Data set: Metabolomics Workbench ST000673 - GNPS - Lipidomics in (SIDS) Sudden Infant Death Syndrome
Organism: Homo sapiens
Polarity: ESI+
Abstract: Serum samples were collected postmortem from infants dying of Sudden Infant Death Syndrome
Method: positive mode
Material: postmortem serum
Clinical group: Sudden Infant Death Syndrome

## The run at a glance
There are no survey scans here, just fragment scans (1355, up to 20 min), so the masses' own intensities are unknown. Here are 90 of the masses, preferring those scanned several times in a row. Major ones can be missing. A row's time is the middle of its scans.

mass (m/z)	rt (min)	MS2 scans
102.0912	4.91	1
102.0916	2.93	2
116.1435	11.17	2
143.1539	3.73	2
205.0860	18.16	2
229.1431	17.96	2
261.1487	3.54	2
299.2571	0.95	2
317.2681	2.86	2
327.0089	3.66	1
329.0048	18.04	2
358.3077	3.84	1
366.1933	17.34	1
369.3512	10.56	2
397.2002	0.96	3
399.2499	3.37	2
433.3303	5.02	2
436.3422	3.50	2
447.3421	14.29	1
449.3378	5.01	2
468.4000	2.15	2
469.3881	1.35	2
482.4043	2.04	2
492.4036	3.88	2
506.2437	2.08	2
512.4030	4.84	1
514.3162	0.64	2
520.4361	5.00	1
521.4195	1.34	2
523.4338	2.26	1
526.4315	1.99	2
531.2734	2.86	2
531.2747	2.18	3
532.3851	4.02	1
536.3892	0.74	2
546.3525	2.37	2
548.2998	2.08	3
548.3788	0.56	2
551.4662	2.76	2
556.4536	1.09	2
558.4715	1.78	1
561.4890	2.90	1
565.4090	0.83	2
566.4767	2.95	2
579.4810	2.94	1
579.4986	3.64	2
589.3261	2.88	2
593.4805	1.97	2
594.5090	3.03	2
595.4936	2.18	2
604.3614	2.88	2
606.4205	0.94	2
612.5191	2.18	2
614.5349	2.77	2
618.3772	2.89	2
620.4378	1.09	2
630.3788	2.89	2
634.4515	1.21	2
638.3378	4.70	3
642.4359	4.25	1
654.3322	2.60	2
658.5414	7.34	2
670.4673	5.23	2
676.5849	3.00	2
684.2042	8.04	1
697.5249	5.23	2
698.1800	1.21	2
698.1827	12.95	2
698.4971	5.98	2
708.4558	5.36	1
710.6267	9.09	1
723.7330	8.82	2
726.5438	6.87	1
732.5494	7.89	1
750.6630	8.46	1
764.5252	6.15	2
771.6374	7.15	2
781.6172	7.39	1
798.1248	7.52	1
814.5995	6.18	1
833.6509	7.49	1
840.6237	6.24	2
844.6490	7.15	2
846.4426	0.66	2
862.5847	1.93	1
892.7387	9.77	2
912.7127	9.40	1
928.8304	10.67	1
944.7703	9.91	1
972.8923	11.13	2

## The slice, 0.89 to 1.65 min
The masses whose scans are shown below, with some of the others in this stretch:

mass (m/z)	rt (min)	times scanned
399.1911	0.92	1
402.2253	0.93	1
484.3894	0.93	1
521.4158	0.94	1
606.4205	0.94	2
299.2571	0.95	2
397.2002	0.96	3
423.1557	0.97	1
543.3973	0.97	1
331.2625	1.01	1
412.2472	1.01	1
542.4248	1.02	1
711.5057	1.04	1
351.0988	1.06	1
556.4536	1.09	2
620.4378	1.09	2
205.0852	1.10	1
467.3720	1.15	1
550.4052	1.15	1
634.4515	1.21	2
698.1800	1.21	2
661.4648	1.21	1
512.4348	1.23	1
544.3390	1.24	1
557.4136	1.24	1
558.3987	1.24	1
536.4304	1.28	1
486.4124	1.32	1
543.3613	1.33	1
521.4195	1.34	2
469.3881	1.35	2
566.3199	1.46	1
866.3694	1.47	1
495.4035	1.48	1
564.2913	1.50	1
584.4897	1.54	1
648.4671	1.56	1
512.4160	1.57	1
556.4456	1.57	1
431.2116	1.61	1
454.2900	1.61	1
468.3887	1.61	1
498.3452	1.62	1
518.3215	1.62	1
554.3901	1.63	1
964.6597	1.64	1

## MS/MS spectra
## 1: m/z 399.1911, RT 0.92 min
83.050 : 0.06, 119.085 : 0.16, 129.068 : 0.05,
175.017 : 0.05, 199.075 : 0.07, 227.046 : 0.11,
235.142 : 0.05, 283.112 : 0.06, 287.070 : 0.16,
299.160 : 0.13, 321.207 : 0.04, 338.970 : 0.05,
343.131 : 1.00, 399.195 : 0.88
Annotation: Losses from the precursor: C4H8 to 343.131. Small ions: 119.085 C9H11+. Formula candidates: C22H27N2O5+, score 0.47. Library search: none.

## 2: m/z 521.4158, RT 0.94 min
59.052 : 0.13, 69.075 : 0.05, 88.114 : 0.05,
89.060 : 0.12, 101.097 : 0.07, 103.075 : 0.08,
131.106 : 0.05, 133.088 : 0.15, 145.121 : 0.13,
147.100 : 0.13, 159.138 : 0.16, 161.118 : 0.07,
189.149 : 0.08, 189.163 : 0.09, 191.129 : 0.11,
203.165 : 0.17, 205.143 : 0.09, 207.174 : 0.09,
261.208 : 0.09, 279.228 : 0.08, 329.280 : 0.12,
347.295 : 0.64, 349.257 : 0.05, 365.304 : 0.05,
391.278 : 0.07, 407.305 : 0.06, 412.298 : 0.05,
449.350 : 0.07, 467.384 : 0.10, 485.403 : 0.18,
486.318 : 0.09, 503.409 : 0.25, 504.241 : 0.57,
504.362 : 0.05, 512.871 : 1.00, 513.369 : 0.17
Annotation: Small ions: 161.118 C8H17O3+, 101.097 C6H13O+, 89.060 C4H9O2+. Formula: undetermined. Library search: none.

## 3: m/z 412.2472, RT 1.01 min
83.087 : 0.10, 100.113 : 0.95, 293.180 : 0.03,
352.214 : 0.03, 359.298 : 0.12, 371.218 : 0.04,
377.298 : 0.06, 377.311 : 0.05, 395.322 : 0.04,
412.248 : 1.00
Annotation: Small ions: 100.113 C6H14N+. Formula candidates: C25H34NO4+, score 0.14. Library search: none.

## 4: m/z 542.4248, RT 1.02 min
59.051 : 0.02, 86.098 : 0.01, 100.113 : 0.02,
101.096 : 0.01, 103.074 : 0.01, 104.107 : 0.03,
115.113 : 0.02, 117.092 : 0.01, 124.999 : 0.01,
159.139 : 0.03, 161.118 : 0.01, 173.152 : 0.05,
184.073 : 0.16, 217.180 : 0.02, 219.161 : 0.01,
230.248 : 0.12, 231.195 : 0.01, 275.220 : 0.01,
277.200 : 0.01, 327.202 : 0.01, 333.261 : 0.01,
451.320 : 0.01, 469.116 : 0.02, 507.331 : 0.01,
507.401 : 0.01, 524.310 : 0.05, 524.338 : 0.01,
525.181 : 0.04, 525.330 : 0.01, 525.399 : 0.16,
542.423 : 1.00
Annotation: Losses from the precursor: NH3 to 525.399. Small ions: 159.139 C9H19O2+, 104.107 C5H14NO+, 100.113 C6H14N+. Formula: undetermined. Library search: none.

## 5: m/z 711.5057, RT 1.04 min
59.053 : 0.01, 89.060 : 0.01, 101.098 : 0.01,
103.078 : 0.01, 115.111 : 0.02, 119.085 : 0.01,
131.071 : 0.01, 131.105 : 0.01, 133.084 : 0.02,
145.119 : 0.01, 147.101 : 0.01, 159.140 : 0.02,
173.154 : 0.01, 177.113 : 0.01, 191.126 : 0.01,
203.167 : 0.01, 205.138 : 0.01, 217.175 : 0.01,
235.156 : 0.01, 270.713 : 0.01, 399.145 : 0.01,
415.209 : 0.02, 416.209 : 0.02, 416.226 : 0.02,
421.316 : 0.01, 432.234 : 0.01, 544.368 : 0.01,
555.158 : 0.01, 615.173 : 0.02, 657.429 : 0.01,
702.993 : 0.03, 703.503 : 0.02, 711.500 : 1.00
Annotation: Small ions: 131.071 C6H11O3+, 119.085 C9H11+, 89.060 C4H9O2+. Formula: undetermined. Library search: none.

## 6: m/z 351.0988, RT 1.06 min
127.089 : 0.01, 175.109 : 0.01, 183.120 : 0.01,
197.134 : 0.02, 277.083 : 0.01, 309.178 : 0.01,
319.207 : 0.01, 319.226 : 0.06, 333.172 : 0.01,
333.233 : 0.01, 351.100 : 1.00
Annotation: Ion formula C19H20KO4+; adduct and structure open. Another ion of the same compound would help confirm this.

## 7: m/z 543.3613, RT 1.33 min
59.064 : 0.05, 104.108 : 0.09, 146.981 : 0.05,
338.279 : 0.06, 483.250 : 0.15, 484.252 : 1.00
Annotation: Ion formula probably C28H51N2O8+. Another ion of the same compound would help confirm this.

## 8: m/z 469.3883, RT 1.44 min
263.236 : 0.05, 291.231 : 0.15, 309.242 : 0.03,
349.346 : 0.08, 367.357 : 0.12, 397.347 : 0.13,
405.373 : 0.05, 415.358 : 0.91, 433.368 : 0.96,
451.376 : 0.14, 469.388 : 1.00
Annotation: Ion C28H53O5+, likely [M+H]+ of C28H52O5; structure open. Estimated probability 0.87.
Fragment ions: 349.346: C24H45O+ | 367.357: C24H47O2+ | 397.347: C28H45O+ | 405.373: C27H49O2+ (loss of CH2O2 + H2O) | 415.358: C28H47O2+ (loss of 3 H2O) | 433.368: C28H49O3+ (loss of 2 H2O) | 469.388: C28H53O5+ (precursor)

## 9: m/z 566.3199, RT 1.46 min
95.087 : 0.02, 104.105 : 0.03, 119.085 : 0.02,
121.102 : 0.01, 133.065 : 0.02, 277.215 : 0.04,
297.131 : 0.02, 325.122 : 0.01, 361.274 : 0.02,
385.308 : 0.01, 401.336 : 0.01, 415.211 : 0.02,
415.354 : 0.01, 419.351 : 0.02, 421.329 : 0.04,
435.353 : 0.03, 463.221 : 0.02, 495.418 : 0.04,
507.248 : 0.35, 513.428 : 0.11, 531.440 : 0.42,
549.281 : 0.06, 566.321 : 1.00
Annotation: Ion formula probably C28H50NNaO7P+. Another ion of the same compound would help confirm this.

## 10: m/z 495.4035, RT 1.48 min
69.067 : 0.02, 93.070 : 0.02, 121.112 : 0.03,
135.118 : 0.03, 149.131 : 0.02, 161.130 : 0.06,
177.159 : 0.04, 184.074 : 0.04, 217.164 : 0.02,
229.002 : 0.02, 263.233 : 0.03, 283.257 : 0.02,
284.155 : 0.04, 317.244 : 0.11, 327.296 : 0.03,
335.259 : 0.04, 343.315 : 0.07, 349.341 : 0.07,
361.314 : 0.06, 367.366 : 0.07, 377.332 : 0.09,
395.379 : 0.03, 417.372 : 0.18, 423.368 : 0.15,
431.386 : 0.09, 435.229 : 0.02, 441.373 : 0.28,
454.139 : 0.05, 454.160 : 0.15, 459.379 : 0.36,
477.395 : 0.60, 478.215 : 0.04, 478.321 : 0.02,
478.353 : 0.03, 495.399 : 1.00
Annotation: Losses from the precursor: H2O to 477.395, 3 H2O to 441.373, CH2O2 + H2O to 431.386. Formula: undetermined. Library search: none.

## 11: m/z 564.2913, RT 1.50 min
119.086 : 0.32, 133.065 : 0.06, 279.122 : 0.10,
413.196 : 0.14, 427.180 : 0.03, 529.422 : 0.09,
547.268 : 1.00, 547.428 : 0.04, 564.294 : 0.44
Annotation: Ion formula probably C33H42NO7+. Estimated probability 0.57.
Fragment ions: 119.086: C9H11+ | 133.065: C9H9O+ | 279.122: C15H19O5+ | 413.196: C24H29O6+ | 547.268: C33H39O7+ (loss of NH3) | 564.294: C33H42NO7+ (precursor)

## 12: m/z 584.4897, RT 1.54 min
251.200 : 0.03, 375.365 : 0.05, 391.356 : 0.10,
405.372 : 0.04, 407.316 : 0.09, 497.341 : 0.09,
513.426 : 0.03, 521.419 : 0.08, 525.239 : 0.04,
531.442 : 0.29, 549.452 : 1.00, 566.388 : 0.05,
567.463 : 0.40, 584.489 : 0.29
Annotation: Ion C34H66NO6+, likely [M+NH4]+ of C34H62O6; structure open. Estimated probability 0.89.
Ranked candidates for C34H62O6 [M+NH4]+: murisolinone, CCCCCCCCCCCC(O)C1CCC(C(O)CCCCCCCCCCC2CC(CC(C)=O)C(=O)O2)O1 43% | none of these 57%
Fragment ions: 375.365: C26H47O+ | 391.356: C26H47O2+ | 521.419: C32H57O5+ | 531.442: C34H59O4+ (loss of 2 H2O + NH3) | 549.452: C34H61O5+ (loss of H2O + NH3) | 567.463: C34H63O6+ (loss of NH3) | 584.489: C34H66NO6+ (precursor)

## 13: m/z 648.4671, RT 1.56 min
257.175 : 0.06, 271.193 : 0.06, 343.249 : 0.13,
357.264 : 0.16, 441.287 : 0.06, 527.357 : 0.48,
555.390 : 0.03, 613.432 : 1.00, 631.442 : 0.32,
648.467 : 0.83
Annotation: Losses from the precursor: NH3 to 631.442, H2O + NH3 to 613.432. Formula: undetermined. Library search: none.

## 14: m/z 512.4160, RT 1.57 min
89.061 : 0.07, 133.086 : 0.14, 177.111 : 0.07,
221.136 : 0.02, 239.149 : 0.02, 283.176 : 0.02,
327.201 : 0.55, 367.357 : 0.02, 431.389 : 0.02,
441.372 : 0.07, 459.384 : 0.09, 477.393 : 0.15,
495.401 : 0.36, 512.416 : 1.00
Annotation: Ion formula probably C26H58NO8+. This spectrum alone may not be enough to confirm it.

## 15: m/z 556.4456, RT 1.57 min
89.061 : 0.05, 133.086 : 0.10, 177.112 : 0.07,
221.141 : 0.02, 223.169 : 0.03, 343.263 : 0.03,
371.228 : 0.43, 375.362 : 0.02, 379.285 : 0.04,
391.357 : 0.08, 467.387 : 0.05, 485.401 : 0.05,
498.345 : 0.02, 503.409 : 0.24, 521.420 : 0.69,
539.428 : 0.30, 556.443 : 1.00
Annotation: Ion formula probably C28H62NO9+. This scan alone may not settle the call.

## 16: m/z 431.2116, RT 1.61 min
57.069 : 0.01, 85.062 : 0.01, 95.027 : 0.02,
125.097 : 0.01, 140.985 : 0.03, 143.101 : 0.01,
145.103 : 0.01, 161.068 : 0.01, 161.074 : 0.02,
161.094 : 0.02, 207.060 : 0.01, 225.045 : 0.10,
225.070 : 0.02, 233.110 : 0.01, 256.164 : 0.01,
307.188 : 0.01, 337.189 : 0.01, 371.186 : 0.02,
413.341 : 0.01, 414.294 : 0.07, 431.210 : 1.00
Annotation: Small ions: 125.097 C8H13O+, 57.069 C4H9+. Formula: undetermined. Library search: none.

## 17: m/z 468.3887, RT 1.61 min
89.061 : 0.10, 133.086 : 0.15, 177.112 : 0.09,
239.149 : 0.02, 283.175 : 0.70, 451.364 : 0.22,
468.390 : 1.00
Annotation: Tentatively Hexaethylene glycol monododecyl ether, CCCCCCCCCCCCOCCOCCOCCOCCOCCOCCO or a related isomer (C24H50O7, [M+NH4]+). Estimated probability 0.51.
Ranked candidates for C24H50O7 [M+NH4]+: Hexaethylene glycol monododecyl ether, CCCCCCCCCCCCOCCOCCOCCOCCOCCOCCO 27% | CCCCCCCCCCC(C)OCCOCCOCCOCCOCCOCCO (in silico) 4% | CCCCCCCC(CCCC)OCCOCCOCCOCCOCCOCCO 3% | none of these 66%
Fragment ions: 283.175: C12H27O7+ | 451.364: C24H51O7+ (loss of NH3) | 468.390: C24H54NO7+ (precursor)

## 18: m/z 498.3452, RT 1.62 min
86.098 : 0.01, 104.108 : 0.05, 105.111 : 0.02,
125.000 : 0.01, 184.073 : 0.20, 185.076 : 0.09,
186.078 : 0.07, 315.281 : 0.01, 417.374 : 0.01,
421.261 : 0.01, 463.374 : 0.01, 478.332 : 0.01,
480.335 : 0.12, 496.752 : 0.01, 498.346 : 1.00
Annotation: Ion formula probably C24H51NO7P+. The selected precursor is its M+2 isotope peak.

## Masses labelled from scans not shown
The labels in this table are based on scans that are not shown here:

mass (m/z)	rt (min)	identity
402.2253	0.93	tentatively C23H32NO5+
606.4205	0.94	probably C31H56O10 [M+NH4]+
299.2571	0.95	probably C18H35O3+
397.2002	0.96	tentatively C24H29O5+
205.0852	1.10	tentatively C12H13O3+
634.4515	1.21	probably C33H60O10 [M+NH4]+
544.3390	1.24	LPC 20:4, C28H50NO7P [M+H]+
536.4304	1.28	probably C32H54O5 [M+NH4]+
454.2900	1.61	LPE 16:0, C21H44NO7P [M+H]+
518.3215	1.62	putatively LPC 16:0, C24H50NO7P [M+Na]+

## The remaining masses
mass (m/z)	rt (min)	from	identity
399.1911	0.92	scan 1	not assigned
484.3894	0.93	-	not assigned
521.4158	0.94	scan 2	not assigned
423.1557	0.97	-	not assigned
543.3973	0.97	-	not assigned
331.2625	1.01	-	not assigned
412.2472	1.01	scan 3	not assigned
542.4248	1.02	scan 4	not assigned
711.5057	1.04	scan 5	not assigned
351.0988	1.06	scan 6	probably C19H20KO4+
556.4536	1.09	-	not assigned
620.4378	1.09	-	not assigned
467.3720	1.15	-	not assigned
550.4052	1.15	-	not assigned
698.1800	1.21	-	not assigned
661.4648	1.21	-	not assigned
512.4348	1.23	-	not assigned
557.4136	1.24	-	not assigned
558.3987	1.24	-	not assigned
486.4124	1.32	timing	probably [M+NH4]+ of the molecule that gives 469.3881 (C28H52O5)
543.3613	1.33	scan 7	tentatively C28H51N2O8+
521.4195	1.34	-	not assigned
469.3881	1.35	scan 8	probably C28H52O5 [M+H]+
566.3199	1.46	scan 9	tentatively C28H50NNaO7P+
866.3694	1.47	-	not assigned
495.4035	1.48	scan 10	not assigned
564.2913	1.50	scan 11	tentatively C33H42NO7+
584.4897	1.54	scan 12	probably C34H62O6 [M+NH4]+
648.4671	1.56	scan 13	not assigned
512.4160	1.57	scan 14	tentatively C26H58NO8+
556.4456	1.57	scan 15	tentatively C28H62NO9+
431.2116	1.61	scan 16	not assigned
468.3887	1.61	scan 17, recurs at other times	tentatively Hexaethylene glycol monododecyl ether or an isomer, C24H50O7 [M+NH4]+, usually a lab contaminant (perhaps background, or a peak's tail)
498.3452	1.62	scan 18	perhaps an isotope peak of C24H51NO7P+
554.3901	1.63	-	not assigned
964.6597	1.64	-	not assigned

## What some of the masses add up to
- At 1.35 min, 2 masses probably come from one molecule, C28H52O5: 469.3881 [M+H]+ and 486.4124 [M+NH4]+.